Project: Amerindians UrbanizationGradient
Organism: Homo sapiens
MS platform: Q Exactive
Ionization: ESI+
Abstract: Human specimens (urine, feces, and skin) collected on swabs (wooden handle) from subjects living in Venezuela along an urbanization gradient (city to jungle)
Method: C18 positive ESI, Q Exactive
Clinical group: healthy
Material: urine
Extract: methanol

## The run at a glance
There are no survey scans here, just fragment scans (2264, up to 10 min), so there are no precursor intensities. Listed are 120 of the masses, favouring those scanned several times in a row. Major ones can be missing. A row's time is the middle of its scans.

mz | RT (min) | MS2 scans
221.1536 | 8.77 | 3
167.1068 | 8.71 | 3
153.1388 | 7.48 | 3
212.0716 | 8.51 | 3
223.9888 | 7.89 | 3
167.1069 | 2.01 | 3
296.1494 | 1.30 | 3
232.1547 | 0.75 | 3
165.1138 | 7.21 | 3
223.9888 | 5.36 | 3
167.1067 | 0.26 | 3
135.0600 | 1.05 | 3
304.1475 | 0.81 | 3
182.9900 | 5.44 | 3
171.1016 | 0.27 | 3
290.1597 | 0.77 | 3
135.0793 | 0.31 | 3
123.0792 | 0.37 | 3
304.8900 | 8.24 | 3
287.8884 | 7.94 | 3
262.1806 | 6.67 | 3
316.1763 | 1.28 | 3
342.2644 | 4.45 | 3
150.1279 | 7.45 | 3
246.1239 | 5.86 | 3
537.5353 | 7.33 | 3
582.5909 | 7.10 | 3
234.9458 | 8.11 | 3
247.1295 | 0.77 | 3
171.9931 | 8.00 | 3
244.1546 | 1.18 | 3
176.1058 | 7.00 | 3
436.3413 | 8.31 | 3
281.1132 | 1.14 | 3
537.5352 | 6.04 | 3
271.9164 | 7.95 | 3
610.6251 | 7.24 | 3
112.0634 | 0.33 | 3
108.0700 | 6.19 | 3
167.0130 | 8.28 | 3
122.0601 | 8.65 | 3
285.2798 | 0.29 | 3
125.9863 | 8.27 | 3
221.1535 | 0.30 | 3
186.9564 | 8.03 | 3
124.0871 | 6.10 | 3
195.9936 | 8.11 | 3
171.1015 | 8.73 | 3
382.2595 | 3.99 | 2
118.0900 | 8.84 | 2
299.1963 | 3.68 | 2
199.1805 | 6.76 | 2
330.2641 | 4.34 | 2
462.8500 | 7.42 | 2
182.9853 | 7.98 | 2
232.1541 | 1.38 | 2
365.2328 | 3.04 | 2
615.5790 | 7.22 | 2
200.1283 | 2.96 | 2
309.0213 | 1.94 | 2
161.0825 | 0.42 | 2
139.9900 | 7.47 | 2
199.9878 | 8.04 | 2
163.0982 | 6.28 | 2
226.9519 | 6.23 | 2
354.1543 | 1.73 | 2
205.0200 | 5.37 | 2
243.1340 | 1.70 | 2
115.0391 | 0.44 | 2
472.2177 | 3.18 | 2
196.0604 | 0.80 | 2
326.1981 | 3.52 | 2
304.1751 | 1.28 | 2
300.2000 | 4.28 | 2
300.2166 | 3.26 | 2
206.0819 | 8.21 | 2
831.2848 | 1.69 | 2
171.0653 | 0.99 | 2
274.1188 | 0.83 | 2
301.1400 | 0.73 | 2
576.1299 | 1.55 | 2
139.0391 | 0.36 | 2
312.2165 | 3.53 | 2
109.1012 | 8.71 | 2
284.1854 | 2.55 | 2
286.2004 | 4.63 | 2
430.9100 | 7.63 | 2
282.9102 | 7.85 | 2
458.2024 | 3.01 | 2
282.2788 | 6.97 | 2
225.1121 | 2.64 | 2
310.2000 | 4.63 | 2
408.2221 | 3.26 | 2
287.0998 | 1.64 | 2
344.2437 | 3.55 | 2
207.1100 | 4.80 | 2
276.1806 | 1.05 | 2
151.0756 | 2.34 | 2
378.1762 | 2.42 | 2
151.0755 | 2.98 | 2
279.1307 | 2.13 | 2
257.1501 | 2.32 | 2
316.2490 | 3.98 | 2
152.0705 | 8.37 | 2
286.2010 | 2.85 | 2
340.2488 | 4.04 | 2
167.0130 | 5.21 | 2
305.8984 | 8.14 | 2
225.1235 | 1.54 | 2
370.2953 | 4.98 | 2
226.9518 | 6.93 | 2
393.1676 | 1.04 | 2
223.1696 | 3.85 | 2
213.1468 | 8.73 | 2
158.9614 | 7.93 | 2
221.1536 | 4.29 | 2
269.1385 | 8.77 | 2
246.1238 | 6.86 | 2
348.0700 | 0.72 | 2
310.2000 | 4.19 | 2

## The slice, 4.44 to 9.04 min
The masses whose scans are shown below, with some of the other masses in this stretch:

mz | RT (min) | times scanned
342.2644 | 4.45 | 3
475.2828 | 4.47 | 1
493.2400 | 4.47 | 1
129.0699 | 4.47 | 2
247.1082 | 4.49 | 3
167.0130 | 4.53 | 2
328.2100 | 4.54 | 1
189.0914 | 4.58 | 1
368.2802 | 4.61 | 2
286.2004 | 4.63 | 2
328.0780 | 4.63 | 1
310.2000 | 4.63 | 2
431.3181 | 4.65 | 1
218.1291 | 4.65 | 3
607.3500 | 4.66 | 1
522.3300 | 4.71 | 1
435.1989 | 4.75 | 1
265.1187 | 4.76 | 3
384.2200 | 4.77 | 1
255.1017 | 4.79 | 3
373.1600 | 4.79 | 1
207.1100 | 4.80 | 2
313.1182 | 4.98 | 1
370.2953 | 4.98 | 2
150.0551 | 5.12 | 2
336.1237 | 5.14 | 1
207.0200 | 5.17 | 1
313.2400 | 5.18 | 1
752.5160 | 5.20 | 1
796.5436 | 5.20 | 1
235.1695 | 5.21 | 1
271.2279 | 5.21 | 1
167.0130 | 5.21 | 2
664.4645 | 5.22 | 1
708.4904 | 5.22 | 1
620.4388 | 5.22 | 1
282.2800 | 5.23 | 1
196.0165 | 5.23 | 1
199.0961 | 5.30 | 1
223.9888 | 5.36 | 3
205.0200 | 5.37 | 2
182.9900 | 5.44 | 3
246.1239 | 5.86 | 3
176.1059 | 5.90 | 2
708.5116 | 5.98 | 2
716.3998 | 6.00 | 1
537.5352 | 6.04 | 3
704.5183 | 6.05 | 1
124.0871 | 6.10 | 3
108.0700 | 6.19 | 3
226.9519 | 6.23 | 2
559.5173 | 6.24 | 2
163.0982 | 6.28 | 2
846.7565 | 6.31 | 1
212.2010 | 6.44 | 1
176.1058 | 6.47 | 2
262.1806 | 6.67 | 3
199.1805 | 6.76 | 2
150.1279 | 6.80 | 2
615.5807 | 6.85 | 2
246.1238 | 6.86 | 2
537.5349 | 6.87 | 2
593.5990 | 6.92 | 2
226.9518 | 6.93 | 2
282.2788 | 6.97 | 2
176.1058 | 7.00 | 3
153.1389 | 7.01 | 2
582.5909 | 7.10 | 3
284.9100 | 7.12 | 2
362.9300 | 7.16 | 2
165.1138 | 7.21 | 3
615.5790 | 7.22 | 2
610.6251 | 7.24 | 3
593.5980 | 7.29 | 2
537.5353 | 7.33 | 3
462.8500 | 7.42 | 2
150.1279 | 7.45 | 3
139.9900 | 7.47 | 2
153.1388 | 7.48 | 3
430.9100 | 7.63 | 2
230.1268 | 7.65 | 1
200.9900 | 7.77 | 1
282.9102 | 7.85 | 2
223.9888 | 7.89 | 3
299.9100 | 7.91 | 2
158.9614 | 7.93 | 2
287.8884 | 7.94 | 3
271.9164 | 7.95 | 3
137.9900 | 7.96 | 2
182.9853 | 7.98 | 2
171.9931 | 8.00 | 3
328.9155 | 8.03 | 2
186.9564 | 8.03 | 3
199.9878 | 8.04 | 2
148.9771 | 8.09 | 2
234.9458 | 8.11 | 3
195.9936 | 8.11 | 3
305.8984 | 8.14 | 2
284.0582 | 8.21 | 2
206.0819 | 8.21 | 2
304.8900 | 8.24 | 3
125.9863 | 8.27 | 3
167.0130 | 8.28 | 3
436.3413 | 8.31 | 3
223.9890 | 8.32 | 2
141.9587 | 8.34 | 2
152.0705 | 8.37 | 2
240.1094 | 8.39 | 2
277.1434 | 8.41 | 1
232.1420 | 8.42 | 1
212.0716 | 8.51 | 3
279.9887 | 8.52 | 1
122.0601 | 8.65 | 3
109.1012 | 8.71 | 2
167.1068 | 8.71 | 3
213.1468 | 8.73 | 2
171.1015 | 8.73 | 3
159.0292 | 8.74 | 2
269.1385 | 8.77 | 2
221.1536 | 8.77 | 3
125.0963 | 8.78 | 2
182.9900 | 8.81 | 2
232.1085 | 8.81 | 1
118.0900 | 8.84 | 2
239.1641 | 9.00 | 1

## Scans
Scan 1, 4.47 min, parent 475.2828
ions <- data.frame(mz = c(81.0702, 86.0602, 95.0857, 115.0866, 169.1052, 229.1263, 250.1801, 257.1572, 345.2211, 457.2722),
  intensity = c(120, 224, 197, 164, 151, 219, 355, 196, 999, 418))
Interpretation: Ion C23H43N2O6S+, likely [M+H]+ of C23H42N2O6S; structure open. Confidence 0.84.
Annotated peaks: 81.0702 = C6H9+; 86.0602 = C4H8NO+; 95.0857 = C7H11+; 115.0866 = C5H11N2O+; 169.1052 = C10H17S+; 229.1263 = C12H21O2S+; 250.1801 = C15H24NO2+; 257.1572 = C14H25O2S+; 345.2211 = C17H33N2O3S+; 457.2722 = C23H41N2O5S+ (loss of H2O)

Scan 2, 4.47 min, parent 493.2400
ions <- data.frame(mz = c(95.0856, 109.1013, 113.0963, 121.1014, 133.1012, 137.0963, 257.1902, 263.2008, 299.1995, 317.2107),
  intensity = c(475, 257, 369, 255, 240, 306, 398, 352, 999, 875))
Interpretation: Ion C24H38NaO9+, likely [M+Na]+ of C24H38O9; structure open. This scan alone may not settle the call. Confidence 0.73.
Annotated peaks: 95.0856 = C7H11+; 109.1013 = C8H13+; 113.0963 = C7H13O+; 121.1014 = C9H13+; 133.1012 = C10H13+; 137.0963 = C9H13O+; 257.1902 = C18H25O+; 263.2008 = C17H27O2+

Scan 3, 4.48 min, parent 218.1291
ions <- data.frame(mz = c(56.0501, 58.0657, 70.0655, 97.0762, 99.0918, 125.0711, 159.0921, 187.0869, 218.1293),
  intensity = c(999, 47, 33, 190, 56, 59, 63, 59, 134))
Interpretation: [M+H]+ of Noramidopyrine (C12H15N3O); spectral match. CNc1c(C)n(C)n(-c2ccccc2)c1=O. Compound class: Organoheterocyclic compounds > Azoles.
Annotated peaks: 56.0501 = C3H6N+; 58.0657 = C3H8N+; 70.0655 = C4H8N+; 97.0762 = C5H9N2+; 159.0921 = C10H11N2+ (loss of C2H5NO); 218.1293 = C12H16N3O+ precursor

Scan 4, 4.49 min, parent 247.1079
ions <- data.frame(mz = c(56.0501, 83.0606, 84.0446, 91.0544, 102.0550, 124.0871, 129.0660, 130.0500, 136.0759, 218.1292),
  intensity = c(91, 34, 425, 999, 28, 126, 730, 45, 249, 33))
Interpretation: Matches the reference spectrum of Antineoplaston A10. Formula C13H14N2O3, ion [M+H]+, structure O=C(Cc1ccccc1)NC1CCC(=O)NC1=O.
Annotated peaks: 56.0501 = C3H6N+; 83.0606 = C4H7N2+; 84.0446 = C4H6NO+; 91.0544 = C7H7+ benzyl/tropylium; 129.0660 = C5H9N2O2+ from *NC1CCC(=O)NC1=O; 136.0759 = C8H10NO+ from *NC(=O)Cc1ccccc1

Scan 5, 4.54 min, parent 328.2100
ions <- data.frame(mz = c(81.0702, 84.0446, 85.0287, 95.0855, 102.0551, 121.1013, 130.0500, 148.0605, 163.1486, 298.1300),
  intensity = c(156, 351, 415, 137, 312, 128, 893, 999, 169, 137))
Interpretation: Ion formula C17H30NO5+; adduct and structure open. Confidence 0.99. Likely class: Carboxylic acids and derivatives.
Annotated peaks: 81.0702 = C6H9+; 84.0446 = C4H6NO+; 85.0287 = C4H5O2+; 95.0855 = C7H11+; 102.0551 = C4H8NO2+; 121.1013 = C9H13+; 130.0500 = C5H8NO3+; 148.0605 = C5H10NO4+; 163.1486 = C12H19+

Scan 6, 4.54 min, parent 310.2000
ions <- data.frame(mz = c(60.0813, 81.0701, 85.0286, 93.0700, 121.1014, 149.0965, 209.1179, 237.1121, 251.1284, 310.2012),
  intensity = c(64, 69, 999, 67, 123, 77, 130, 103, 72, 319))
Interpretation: CAR 10:3, C17H27NO4, [M+H]+; acylcarnitine by its class-specific fragments.
Annotated peaks: 60.0813 = C3H10N+; 81.0701 = C6H9+; 85.0286 = C4H5O2+; 93.0700 = C7H9+; 121.1014 = C9H13+; 149.0965 = C10H13O+; 209.1179 = C12H17O3+; 237.1121 = C13H17O4+ (loss of C4H11N); 251.1284 = C14H19O4+ (loss of C3H9N); 310.2012 = C17H28NO4+ precursor

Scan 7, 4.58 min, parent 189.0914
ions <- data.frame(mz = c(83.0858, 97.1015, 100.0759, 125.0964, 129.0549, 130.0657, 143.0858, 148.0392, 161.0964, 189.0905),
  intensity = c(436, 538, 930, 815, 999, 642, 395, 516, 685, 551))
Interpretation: Best ion formula, uncertain: C12H13O2+. This ion alone may not settle the call.

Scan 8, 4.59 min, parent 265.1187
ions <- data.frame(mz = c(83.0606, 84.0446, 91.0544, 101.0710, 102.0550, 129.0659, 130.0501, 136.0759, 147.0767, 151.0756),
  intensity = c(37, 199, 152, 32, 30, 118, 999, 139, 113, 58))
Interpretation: C13H16N2O4, seen as [M+H]+. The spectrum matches Phenylacetylglutamine, NC(=O)CCC(NC(=O)Cc1ccccc1)C(=O)O (MSI level 2).
Annotated peaks: 83.0606 = C4H7N2+; 84.0446 = C4H6NO+; 91.0544 = C7H7+ benzyl/tropylium; 101.0710 = C4H9N2O+; 102.0550 = C4H8NO2+; 129.0659 = C5H9N2O2+; 130.0501 = C5H8NO3+ from *C(CCC(N)=O)C(=O)O; 136.0759 = C8H10NO+ from *NC(=O)Cc1ccccc1; 147.0767 = C5H11N2O3+ from *NC(CCC(N)=O)C(=O)O

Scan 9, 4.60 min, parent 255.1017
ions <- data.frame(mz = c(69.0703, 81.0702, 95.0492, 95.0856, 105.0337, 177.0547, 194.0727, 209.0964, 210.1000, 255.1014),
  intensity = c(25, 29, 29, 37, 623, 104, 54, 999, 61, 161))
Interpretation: Formula C16H14O3, ion [M+H]+. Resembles Ketoprofen (CC(C(=O)O)c1cccc(C(=O)c2ccccc2)c1) but not peak for peak; possibly an isomer.
Annotated peaks: 95.0492 = C6H7O+; 105.0337 = C7H5O+; 177.0547 = C10H9O3+ (loss of C6H6); 209.0964 = C15H13O+ (loss of CH2O2); 255.1014 = C16H15O3+ precursor

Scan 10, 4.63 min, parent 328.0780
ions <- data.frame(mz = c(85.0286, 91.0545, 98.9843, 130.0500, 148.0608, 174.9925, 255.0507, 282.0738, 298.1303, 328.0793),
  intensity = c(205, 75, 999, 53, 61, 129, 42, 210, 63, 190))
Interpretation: Losses from the precursor: CH2O2 to 282.0738. Fragments with one fitting formula: 130.0500 C5H8NO3+, 91.0545 C7H7+, 85.0286 C4H5O2+.

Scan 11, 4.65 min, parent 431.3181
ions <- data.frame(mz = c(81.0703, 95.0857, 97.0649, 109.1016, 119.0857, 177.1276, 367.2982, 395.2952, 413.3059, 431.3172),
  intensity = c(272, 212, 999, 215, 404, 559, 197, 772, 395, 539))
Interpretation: Ion formula C27H43O4+; adduct and structure open. Confidence 1.00. Likely class: Steroids and steroid derivatives.
Annotated peaks: 81.0703 = C6H9+; 95.0857 = C7H11+; 97.0649 = C6H9O+; 109.1016 = C8H13+; 119.0857 = C9H11+; 177.1276 = C12H17O+; 367.2982 = C26H39O+ (loss of CH2O2 + H2O); 395.2952 = C27H39O2+ (loss of 2 H2O); 413.3059 = C27H41O3+ (loss of H2O); 431.3172 = C27H43O4+ precursor

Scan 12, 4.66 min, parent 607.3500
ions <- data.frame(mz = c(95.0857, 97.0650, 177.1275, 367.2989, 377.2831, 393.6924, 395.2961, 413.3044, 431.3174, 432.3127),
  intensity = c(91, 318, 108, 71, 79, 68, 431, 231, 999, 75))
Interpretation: Ion C33H51O10+, likely [M+H]+ of C33H50O10; structure open. Confidence 0.97. Likely class: Steroids and steroid derivatives.
Annotated peaks: 95.0857 = C7H11+; 97.0650 = C6H9O+; 177.1275 = C12H17O+; 367.2989 = C26H39O+; 377.2831 = C27H37O+; 395.2961 = C27H39O2+; 413.3044 = C27H41O3+; 431.3174 = C27H43O4+

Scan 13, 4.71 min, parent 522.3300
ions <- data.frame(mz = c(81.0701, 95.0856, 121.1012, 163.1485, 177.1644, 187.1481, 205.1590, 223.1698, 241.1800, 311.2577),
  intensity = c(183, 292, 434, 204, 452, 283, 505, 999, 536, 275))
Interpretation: Tentative formulas, best first: C25H48NO10+ 0.18. Fragments with one fitting formula: 163.1485 C12H19+, 121.1012 C9H13+, 95.0856 C7H11+, 81.0701 C6H9+.

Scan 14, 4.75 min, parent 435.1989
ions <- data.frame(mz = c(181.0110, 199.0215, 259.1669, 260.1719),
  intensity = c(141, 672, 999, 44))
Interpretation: Ion C21H32NaO8+, likely [M+Na]+ of C21H32O8; structure open. Confidence 0.97.
Annotated peaks: 181.0110 = C6H6NaO5+; 199.0215 = C6H8NaO6+; 259.1669 = C15H24NaO2+

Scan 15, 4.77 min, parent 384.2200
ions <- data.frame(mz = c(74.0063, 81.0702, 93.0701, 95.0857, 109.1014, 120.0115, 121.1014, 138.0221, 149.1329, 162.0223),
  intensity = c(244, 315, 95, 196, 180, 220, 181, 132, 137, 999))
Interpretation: Ion C20H34NO4S+, likely [M+H]+ of C20H33NO4S; structure open. Confidence 0.96.
Annotated peaks: 74.0063 = C2H4NS+; 81.0702 = C6H9+; 93.0701 = C7H9+; 95.0857 = C7H11+; 109.1014 = C8H13+; 120.0115 = C3H6NO2S+; 121.1014 = C9H13+; 138.0221 = C3H8NO3S+; 149.1329 = C11H17+; 162.0223 = C5H8NO3S+

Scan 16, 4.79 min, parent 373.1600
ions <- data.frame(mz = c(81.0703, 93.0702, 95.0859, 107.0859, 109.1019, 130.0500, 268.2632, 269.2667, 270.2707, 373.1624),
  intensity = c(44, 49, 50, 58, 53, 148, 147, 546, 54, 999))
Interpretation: Fragments with one fitting formula: 130.0500 C5H8NO3+, 109.1019 C8H13+, 107.0859 C8H11+, 95.0859 C7H11+, 93.0702 C7H9+, 81.0703 C6H9+.

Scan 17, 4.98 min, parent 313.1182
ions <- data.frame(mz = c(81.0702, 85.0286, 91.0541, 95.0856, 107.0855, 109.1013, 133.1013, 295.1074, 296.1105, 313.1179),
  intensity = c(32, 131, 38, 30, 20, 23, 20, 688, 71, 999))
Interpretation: Level 4: C17H16N2O4 | [M+H]+.
Annotated peaks: 81.0702 = C6H9+; 85.0286 = C4H5O2+; 91.0541 = C7H7+; 95.0856 = C7H11+; 295.1074 = C17H15N2O3+ (loss of H2O); 313.1179 = C17H17N2O4+ precursor

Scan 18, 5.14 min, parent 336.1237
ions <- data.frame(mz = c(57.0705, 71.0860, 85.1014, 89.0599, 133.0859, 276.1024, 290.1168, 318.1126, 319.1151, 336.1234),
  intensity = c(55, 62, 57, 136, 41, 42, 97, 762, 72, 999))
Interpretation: Ion formula C20H18NO4+; adduct and structure open. Confidence 0.93.
Annotated peaks: 57.0705 = C4H9+; 276.1024 = C18H14NO2+ (loss of C2H4O2); 290.1168 = C19H16NO2+ (loss of CH2O2); 318.1126 = C20H16NO3+ (loss of H2O); 336.1234 = C20H18NO4+ precursor

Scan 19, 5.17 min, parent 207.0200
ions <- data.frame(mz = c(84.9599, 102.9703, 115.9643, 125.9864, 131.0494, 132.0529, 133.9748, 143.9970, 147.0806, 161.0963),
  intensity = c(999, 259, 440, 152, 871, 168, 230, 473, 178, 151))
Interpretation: Probably not a sample metabolite as such: calcium adduct ion, CaC8H9NO3+. Confidence 0.60.

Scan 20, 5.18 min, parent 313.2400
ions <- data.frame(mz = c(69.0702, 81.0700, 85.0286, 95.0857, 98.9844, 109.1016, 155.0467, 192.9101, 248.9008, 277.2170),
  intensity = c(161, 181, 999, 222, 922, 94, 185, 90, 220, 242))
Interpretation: Fragments with one fitting formula: 109.1016 C8H13+, 95.0857 C7H11+, 85.0286 C4H5O2+, 81.0700 C6H9+, 69.0702 C5H9+.

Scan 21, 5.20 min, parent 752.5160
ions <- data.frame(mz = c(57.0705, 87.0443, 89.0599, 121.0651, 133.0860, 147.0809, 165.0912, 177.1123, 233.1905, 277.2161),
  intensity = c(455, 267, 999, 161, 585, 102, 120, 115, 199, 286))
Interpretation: Tentatively CC(C)(C)CC(C)(C)c1ccc(OCCOCCOCCOCCOCCOCCOCCOCCOCCOCCOCCOCCO)cc1 (C38H70O13, [M+NH4]+). Confidence 0.56.
Chance of each structure for C38H70O13 [M+NH4]+: CC(C)(C)CC(C)(C)c1ccc(OCCOCCOCCOCCOCCOCCOCCOCCOCCOCCOCCOCCO)cc1 (56%); CCCCCCCCc1ccc(OCCOCCOCCOCCOCCOCCOCCOCCOCCOCCOCCOCCO)cc1 (8%); none of these (36%)
Annotated peaks: 57.0705 = C4H9+; 87.0443 = C4H7O2+; 89.0599 = C4H9O2+; 121.0651 = C8H9O+; 133.0860 = C6H13O3+; 147.0809 = C10H11O+; 165.0912 = C10H13O2+; 177.1123 = C8H17O4+; 233.1905 = C16H25O+; 277.2161 = C18H29O2+

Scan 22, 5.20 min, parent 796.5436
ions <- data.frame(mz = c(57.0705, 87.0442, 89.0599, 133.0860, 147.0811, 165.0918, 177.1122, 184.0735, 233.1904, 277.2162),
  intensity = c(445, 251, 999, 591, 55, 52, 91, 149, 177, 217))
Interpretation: Ion C40H78NO14+, likely [M+NH4]+ of C40H74O14; structure open. Confidence 0.96. Likely class: Benzene and substituted derivatives.
Chance of each structure for C40H74O14 [M+NH4]+: Triton X-100.13, CC(C)(C)CC(C)(C)c1ccc(OCCOCCOCCOCCOCCOCCOCCOCCOCCOCCOCCOCCOCCO)cc1 (48%); CCCCCCCCc1ccc(OCCOCCOCCOCCOCCOCCOCCOCCOCCOCCOCCOCCOCCO)cc1 (15%); none of these (37%)
Annotated peaks: 57.0705 = C4H9+; 87.0442 = C4H7O2+; 89.0599 = C4H9O2+; 133.0860 = C6H13O3+; 147.0811 = C10H11O+; 165.0918 = C10H13O2+; 177.1122 = C8H17O4+; 233.1904 = C16H25O+; 277.2162 = C18H29O2+

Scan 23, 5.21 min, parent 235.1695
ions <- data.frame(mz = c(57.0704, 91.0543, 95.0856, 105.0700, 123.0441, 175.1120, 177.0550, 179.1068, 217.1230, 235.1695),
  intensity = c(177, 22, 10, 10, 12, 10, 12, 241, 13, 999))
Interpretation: [M+H]+ of C15H22O2; a weak lead is 3,5-Ditert-butyl-4-hydroxybenzaldehyde, CC(C)(C)c1cc(C=O)cc(C(C)(C)C)c1O or something close to it. Confidence 0.57.
Chance of each structure for C15H22O2 [M+H]+: 3,5-Ditert-butyl-4-hydroxybenzaldehyde, CC(C)(C)c1cc(C=O)cc(C(C)(C)C)c1O (43%); 3,5-Di-tert-butylsalicylaldehyde, CC(C)(C)c1cc(C=O)c(O)c(C(C)(C)C)c1 (6%); none of these (51%)
Annotated peaks: 57.0704 = C4H9+; 91.0543 = C7H7+; 95.0856 = C7H11+; 105.0700 = C8H9+; 123.0441 = C7H7O2+; 175.1120 = C12H15O+ (loss of C3H8O); 179.1068 = C11H15O2+ (loss of C4H8); 235.1695 = C15H23O2+ precursor

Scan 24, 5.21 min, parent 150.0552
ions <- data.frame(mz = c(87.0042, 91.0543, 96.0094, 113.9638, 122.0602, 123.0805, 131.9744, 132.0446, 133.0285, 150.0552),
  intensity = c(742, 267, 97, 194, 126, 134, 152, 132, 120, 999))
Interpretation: Ion formula C8H8NO2+; adduct and structure open.

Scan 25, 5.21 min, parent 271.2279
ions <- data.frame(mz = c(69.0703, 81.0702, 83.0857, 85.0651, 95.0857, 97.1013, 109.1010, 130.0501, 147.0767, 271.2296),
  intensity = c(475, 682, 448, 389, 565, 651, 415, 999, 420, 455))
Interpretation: Ion formula C16H31O3+; adduct and structure open. This scan alone may not settle the call. Confidence 0.96.
Chance of each structure for C16H30O3 [M+H]+: 9-Oxohexadecanoic acid, CCCCCCCC(=O)CCCCCCCC(=O)O (22%); 10-keto palmitic acid, CCCCCCC(=O)CCCCCCCCC(=O)O (5%); none of these (73%)
Annotated peaks: 69.0703 = C5H9+; 81.0702 = C6H9+; 83.0857 = C6H11+; 85.0651 = C5H9O+; 95.0857 = C7H11+; 97.1013 = C7H13+; 109.1010 = C8H13+; 271.2296 = C16H31O3+ precursor

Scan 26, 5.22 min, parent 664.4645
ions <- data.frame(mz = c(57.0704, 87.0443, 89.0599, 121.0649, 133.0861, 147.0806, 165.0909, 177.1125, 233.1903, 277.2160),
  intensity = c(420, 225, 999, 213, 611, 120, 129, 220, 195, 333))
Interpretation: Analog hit: Nonoxynol-9 | CCCCCCCCCc1ccc(OCCOCCOCCOCCOCCOCCOCCOCCOCCO)cc1 | [M+NH4]+ | delta +30.0106 | +CH2O. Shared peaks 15, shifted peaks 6. Likely C34H62O11, observed as [M+NH4]+. The link is tentative.
Annotated peaks: 57.0704 = C4H9+; 87.0443 = C4H7O2+; 89.0599 = C4H9O2+; 121.0649 = C8H9O+; 133.0861 = C6H13O3+; 147.0806 = C10H11O+; 165.0909 = C10H13O2+; 177.1125 = C8H17O4+; 277.2160 = C18H29O2+

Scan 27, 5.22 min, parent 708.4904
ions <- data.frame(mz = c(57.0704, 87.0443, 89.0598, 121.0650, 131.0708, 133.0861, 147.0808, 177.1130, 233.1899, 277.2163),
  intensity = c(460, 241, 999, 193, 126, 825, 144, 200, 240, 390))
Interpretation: [M+NH4]+ of C36H66O12, probably Octoxynol-11, CC(C)(C)CC(C)(C)c1ccc(OCCOCCOCCOCCOCCOCCOCCOCCOCCOCCOCCO)cc1. Confidence 0.75. Likely class: Benzene and substituted derivatives.
Chance of each structure for C36H66O12 [M+NH4]+: Octoxynol-11, CC(C)(C)CC(C)(C)c1ccc(OCCOCCOCCOCCOCCOCCOCCOCCOCCOCCOCCO)cc1 (75%); CCCCCCCCc1ccc(OCCOCCOCCOCCOCCOCCOCCOCCOCCOCCOCCO)cc1 (3%); none of these (22%)
Annotated peaks: 57.0704 = C4H9+ from *C(C)(C)C; 87.0443 = C4H7O2+; 89.0598 = C4H9O2+ from *CCOCCO; 121.0650 = C8H9O+; 131.0708 = C6H11O3+; 133.0861 = C6H13O3+ from *CCOCCOCCO; 147.0808 = C10H11O+; 177.1130 = C8H17O4+ from *CCOCCOCCOCCO; 233.1899 = C16H25O+ from *CCOc1ccc(C(C)(C)CC(C)(C)C)cc1; 277.2163 = C18H29O2+ from *CCOCCOc1ccc(C(C)(C)CC(C)(C)C)cc1

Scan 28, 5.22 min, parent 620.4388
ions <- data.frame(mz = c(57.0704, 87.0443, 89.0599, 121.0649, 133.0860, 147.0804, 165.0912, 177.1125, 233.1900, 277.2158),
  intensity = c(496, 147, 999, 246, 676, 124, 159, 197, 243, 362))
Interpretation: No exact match. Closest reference: Nonoxynol-9, CCCCCCCCCc1ccc(OCCOCCOCCOCCOCCOCCOCCOCCOCCO)cc1 ([M+NH4]+ 634.4525), shifted by -14.0157 (-CH2). (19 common, 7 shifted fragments) Likely C32H58O10, observed as [M+NH4]+. Suggests one CH2 fewer (demethylated form or lower homolog).
Annotated peaks: 57.0704 = C4H9+; 87.0443 = C4H7O2+; 89.0599 = C4H9O2+; 121.0649 = C8H9O+; 133.0860 = C6H13O3+; 147.0804 = C10H11O+; 165.0912 = C10H13O2+; 177.1125 = C8H17O4+; 233.1900 = C16H25O+; 277.2158 = C18H29O2+

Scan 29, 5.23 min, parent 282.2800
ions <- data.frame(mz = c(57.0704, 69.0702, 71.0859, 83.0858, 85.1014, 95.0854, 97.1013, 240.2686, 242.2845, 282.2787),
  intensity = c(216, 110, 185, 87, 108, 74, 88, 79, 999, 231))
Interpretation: Best ion formula, uncertain: C18H36NO+. Confidence 0.61.
Chance of each structure for C18H37NO2 [M+H-H2O]+: N-[(2S,3R)-3-hydroxyhexadecan-2-yl]acetamide, CCCCCCCCCCCCCC(O)C(C)NC(C)=O (8%); N-(16-hydroxyhexadecyl)acetamide, CC(=O)NCCCCCCCCCCCCCCCCO (5%); N-(1-hydroxyhexadecan-2-yl)acetamide, CCCCCCCCCCCCCCC(CO)NC(C)=O (3%); none of these (84%)
Annotated peaks: 57.0704 = C4H9+; 69.0702 = C5H9+; 71.0859 = C5H11+; 83.0858 = C6H11+; 85.1014 = C6H13+; 95.0854 = C7H11+; 97.1013 = C7H13+; 240.2686 = C16H34N+ (loss of C2H2O); 282.2787 = C18H36NO+ precursor

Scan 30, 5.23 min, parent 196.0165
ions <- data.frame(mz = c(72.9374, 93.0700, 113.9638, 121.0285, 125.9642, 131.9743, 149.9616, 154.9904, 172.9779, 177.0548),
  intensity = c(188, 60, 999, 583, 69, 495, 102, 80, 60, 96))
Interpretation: Reads as inorganic or metal-containing ion. Confidence 0.80.

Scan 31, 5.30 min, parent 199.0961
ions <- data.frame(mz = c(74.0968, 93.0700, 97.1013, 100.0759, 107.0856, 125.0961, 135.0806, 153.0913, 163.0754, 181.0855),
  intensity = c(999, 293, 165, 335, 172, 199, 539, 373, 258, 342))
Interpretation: Ion C10H15O4+, likely [M+H]+ of C10H14O4; structure open. Confidence 0.76.
Annotated peaks: 93.0700 = C7H9+; 97.1013 = C7H13+; 107.0856 = C8H11+ (loss of C2H4O4); 125.0961 = C8H13O+ (loss of C2H2O3); 135.0806 = C9H11O+ (loss of CH2O2 + H2O); 153.0913 = C9H13O2+ (loss of CH2O2); 163.0754 = C10H11O2+ (loss of 2 H2O); 181.0855 = C10H13O3+ (loss of H2O)

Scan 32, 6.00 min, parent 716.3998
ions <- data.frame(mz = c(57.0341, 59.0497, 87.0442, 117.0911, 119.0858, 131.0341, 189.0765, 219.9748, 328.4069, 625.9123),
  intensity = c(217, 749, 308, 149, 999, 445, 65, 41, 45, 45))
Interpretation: Tentative formulas, best first: C39H58NO11+ 0.32. Fragments with one fitting formula: 119.0858 C9H11+, 87.0442 C4H7O2+, 59.0497 C3H7O+, 57.0341 C3H5O+.

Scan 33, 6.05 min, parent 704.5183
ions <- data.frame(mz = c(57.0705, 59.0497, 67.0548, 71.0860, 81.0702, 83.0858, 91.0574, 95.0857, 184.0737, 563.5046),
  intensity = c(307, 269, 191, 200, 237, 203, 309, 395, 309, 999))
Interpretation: Fragments with one fitting formula: 95.0857 C7H11+, 83.0858 C6H11+, 81.0702 C6H9+, 71.0860 C5H11+, 67.0548 C5H7+, 59.0497 C3H7O+, 57.0705 C4H9+.

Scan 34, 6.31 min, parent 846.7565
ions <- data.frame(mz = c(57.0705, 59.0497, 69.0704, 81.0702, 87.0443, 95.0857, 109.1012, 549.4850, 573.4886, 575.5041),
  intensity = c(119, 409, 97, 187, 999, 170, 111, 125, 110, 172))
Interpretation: Best ion formula, uncertain: C53H100NO6+.
Annotated peaks: 57.0705 = C4H9+; 59.0497 = C3H7O+; 69.0704 = C5H9+; 81.0702 = C6H9+; 87.0443 = C4H7O2+; 95.0857 = C7H11+; 109.1012 = C8H13+; 573.4886 = C37H65O4+; 575.5041 = C37H67O4+

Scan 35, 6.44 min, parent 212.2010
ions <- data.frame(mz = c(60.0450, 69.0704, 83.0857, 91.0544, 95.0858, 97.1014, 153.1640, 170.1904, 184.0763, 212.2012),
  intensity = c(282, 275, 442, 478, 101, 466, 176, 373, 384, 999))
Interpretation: Tentative formulas, best first: C13H26NO+ 0.73. The first would be C13H25NO as [M+H]+. Assuming C13H26NO+: assigned ions: 170.1904 C11H24N+, 153.1640 C11H21+, 97.1014 C7H13+, 95.0858 C7H11+, 91.0544 C7H7+, 83.0857 C6H11+, 69.0704 C5H9+, 60.0450 C2H6NO+. Losses from the precursor: C2H2O to 170.1904.

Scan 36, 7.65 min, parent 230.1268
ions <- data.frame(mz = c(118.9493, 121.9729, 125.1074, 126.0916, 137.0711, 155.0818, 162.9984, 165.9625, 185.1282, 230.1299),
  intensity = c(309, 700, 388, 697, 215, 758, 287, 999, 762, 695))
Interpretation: Fragments with one fitting formula: 125.1074 C7H13N2+.

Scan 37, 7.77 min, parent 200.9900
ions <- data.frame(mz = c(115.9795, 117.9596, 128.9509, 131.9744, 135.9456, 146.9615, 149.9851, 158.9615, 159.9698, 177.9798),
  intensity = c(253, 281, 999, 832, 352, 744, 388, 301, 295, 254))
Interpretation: Reads as inorganic or metal-containing ion. Confidence 0.80.

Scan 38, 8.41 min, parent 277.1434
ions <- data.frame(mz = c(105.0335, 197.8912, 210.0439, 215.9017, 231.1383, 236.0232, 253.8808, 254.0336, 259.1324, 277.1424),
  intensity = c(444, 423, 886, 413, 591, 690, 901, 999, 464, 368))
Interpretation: Probably not a sample metabolite as such: calcium adduct ion, CaC10H25N2O4+. Confidence 0.55.

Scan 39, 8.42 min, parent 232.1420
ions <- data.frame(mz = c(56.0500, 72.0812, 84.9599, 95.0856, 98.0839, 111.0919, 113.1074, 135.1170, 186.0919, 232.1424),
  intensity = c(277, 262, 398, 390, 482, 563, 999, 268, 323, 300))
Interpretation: [M+H]+ of C13H17N3O; a weak lead is Aminopyrine, Cc1c(N(C)C)c(=O)n(-c2ccccc2)n1C or something close to it. Confidence 0.67.
Chance of each structure for C13H17N3O [M+H]+: Aminopyrine, Cc1c(N(C)C)c(=O)n(-c2ccccc2)n1C (48%); none of these (52%)
Annotated peaks: 56.0500 = C3H6N+; 72.0812 = C4H10N+; 95.0856 = C7H11+; 111.0919 = C6H11N2+; 113.1074 = C6H13N2+; 135.1170 = C10H15+ (loss of C3H3N3O); 186.0919 = C12H12NO+ (loss of CH6N2); 232.1424 = C13H18N3O+ precursor

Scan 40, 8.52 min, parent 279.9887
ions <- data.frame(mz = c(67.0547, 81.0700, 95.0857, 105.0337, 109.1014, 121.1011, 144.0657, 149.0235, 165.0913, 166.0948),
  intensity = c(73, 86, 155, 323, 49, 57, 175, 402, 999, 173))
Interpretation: Fragments with one fitting formula: 67.0547 C5H7+.

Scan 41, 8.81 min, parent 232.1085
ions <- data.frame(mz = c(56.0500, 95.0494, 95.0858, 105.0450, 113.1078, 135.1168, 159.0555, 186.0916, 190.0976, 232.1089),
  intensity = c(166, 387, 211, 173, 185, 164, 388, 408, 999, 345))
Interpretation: Ion C12H14N3O2+, likely [M+H]+ of C12H13N3O2; structure open. Confidence 0.74.
Chance of each structure for C12H13N3O2 [M+H]+: 4-Formylaminoantipyrine, Cc1c(NC=O)c(=O)n(-c2ccccc2)n1C (14%); none of these (86%)
Annotated peaks: 56.0500 = C3H6N+; 95.0494 = C6H7O+; 95.0858 = C7H11+; 105.0450 = C6H5N2+; 159.0555 = C9H7N2O+ (loss of C3H7NO); 190.0976 = C10H12N3O+ (loss of C2H2O); 232.1089 = C12H14N3O2+ precursor

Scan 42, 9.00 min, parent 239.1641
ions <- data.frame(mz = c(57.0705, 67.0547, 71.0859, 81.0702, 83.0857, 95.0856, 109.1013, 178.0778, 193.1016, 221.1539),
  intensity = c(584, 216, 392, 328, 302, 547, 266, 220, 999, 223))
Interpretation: Ion formula C14H23O3+; adduct and structure open. Confidence 0.99.
Annotated peaks: 57.0705 = C4H9+; 67.0547 = C5H7+; 71.0859 = C5H11+; 81.0702 = C6H9+; 83.0857 = C6H11+; 95.0856 = C7H11+; 109.1013 = C8H13+; 221.1539 = C14H21O2+ (loss of H2O)

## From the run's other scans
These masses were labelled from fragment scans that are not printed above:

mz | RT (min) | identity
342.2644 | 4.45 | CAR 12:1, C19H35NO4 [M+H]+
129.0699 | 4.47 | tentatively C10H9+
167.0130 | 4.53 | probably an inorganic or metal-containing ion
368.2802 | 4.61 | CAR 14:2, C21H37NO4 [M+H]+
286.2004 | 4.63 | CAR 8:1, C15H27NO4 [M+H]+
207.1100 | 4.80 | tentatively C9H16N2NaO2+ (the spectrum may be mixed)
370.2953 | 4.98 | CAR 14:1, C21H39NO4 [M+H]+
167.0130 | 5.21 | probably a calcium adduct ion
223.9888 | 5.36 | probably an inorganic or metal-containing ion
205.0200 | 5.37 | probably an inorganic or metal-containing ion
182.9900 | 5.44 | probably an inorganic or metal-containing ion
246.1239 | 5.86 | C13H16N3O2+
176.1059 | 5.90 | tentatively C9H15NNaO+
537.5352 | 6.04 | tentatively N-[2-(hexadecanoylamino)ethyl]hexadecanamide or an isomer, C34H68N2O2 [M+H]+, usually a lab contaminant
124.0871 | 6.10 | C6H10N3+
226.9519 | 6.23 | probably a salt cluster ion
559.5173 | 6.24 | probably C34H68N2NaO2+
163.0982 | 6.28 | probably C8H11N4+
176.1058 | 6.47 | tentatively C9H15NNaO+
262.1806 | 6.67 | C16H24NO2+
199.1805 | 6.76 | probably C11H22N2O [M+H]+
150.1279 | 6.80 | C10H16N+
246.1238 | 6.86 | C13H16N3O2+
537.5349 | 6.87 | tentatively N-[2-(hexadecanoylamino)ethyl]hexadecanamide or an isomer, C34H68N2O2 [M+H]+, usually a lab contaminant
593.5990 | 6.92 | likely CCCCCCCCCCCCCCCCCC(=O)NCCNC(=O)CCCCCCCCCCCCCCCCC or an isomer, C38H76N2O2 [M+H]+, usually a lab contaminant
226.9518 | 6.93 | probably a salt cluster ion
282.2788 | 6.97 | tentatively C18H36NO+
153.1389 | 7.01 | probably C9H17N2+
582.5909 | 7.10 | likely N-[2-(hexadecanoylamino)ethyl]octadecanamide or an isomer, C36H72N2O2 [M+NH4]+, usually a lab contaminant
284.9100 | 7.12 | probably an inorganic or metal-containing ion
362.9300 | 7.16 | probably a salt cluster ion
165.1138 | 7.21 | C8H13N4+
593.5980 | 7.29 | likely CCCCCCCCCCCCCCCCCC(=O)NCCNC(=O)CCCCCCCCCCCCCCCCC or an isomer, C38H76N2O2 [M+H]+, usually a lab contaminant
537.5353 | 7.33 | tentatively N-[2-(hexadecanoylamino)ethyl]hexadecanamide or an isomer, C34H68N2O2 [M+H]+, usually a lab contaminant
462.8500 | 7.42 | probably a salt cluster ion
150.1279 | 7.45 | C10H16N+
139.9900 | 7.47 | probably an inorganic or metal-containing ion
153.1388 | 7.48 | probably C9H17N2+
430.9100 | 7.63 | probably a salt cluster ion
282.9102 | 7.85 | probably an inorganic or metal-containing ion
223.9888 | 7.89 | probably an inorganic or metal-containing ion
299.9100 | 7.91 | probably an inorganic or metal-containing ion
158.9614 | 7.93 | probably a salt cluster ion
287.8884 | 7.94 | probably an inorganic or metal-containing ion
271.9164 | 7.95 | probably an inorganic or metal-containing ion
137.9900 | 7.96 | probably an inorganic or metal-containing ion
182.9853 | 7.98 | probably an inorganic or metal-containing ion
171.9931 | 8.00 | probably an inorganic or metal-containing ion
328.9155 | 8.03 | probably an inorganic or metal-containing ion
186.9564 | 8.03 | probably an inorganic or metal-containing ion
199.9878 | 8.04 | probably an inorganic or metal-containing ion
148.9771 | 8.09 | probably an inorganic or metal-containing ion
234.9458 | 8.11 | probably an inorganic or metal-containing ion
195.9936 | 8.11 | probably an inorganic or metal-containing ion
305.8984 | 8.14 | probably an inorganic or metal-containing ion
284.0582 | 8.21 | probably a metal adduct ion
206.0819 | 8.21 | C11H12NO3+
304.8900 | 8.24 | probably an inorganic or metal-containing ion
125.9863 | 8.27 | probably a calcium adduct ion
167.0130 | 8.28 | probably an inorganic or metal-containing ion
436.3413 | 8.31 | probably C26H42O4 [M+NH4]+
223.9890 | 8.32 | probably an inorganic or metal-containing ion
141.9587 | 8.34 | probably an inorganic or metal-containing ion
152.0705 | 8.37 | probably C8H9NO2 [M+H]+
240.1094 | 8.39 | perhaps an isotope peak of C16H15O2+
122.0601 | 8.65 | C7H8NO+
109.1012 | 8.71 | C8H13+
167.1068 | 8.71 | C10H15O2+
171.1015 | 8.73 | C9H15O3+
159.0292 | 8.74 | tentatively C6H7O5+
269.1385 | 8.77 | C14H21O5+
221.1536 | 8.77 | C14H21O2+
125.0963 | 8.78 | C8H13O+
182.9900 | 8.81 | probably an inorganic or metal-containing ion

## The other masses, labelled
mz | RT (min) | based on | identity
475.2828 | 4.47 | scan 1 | probably C23H42N2O6S [M+H]+
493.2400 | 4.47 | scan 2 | probably C24H38O9 [M+Na]+
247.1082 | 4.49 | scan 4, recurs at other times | putatively Antineoplaston A10, C13H14N2O3 [M+H]+ (perhaps background, or a peak's tail)
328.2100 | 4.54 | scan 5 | C17H30NO5+
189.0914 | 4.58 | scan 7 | tentatively C12H13O2+
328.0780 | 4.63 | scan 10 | no label
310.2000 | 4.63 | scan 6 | CAR 10:3, C17H27NO4 [M+H]+
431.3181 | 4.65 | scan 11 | C27H43O4+
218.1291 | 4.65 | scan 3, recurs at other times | putatively Noramidopyrine, C12H15N3O [M+H]+ (perhaps background, or a peak's tail)
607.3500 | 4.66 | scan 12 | probably C33H50O10 [M+H]+
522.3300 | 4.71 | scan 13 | no label
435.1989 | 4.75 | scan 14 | probably C21H32O8 [M+Na]+
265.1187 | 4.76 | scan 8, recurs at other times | putatively Phenylacetylglutamine, C13H16N2O4 [M+H]+ (perhaps background, or a peak's tail)
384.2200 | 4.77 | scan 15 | probably C20H33NO4S [M+H]+
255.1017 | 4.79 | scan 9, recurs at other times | tentatively Ketoprofen or an isomer, C16H14O3 [M+H]+ (perhaps background, or a peak's tail)
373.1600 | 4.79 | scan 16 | no label
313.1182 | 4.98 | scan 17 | probably C17H16N2O4 [M+H]+
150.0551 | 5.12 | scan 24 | probably C8H8NO2+
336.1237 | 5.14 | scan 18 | C20H18NO4+
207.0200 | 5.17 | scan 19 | probably a calcium adduct ion
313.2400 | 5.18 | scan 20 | no label
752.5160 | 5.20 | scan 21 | tentatively CC(C)(C)CC(C)(C)c1ccc(OCCOCCOCCOCCOCCOCCOCCOCCOCCOCCOCCOCCO)cc1, C38H70O13 [M+NH4]+, usually a lab contaminant
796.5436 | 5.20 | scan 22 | probably C40H74O14 [M+NH4]+, in a PEG-type series, so probably a contaminant
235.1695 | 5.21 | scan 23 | tentatively 3,5-Ditert-butyl-4-hydroxybenzaldehyde or an isomer, C15H22O2 [M+H]+, usually a lab contaminant
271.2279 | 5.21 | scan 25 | probably C16H31O3+
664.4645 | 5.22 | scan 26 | probably C34H62O11 [M+NH4]+, in a PEG-type series, so probably a contaminant
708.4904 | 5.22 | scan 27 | likely Octoxynol-11, C36H66O12 [M+NH4]+, usually a lab contaminant
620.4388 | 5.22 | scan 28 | probably C32H58O10 [M+NH4]+, in a PEG-type series, so probably a contaminant
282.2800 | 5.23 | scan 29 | tentatively C18H36NO+
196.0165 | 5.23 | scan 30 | probably an inorganic or metal-containing ion
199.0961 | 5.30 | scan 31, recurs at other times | probably C10H14O4 [M+H]+ (perhaps background, or a peak's tail)
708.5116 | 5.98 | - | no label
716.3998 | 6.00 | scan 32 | no label
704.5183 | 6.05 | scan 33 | no label
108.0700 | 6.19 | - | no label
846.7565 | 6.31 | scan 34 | tentatively C53H100NO6+
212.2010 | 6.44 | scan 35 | no label
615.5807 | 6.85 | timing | probably [M+Na]+ of the molecule that gives 593.5990 (C38H76N2O2), usually a lab contaminant
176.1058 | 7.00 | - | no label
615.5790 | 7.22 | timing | probably [M+Na]+ of the molecule that gives 593.5980 (C38H76N2O2), usually a lab contaminant
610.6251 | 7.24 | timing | probably [M+NH4]+ of the molecule that gives 593.5980 (C38H76N2O2), usually a lab contaminant
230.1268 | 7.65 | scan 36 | no label
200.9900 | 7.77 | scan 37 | probably an inorganic or metal-containing ion
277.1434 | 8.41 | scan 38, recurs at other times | probably a calcium adduct ion (perhaps background, or a peak's tail)
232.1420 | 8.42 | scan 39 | tentatively Aminopyrine or an isomer, C13H17N3O [M+H]+
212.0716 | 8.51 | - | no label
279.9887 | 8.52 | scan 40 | no label
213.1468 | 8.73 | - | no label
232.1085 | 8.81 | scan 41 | probably C12H13N3O2 [M+H]+
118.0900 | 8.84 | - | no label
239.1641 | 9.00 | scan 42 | C14H23O3+

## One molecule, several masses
- At 6.92 min, 2 masses probably come from one molecule, likely CCCCCCCCCCCCCCCCCC(=O)NCCNC(=O)CCCCCCCCCCCCCCCCC or an isomer (C38H76N2O2), usually a lab contaminant: 593.5990 [M+H]+ and 615.5807 [M+Na]+.
- At 7.29 min, 3 masses probably come from one molecule, likely CCCCCCCCCCCCCCCCCC(=O)NCCNC(=O)CCCCCCCCCCCCCCCCC or an isomer (C38H76N2O2), usually a lab contaminant: 593.5980 [M+H]+, 615.5790 [M+Na]+ and 610.6251 [M+NH4]+.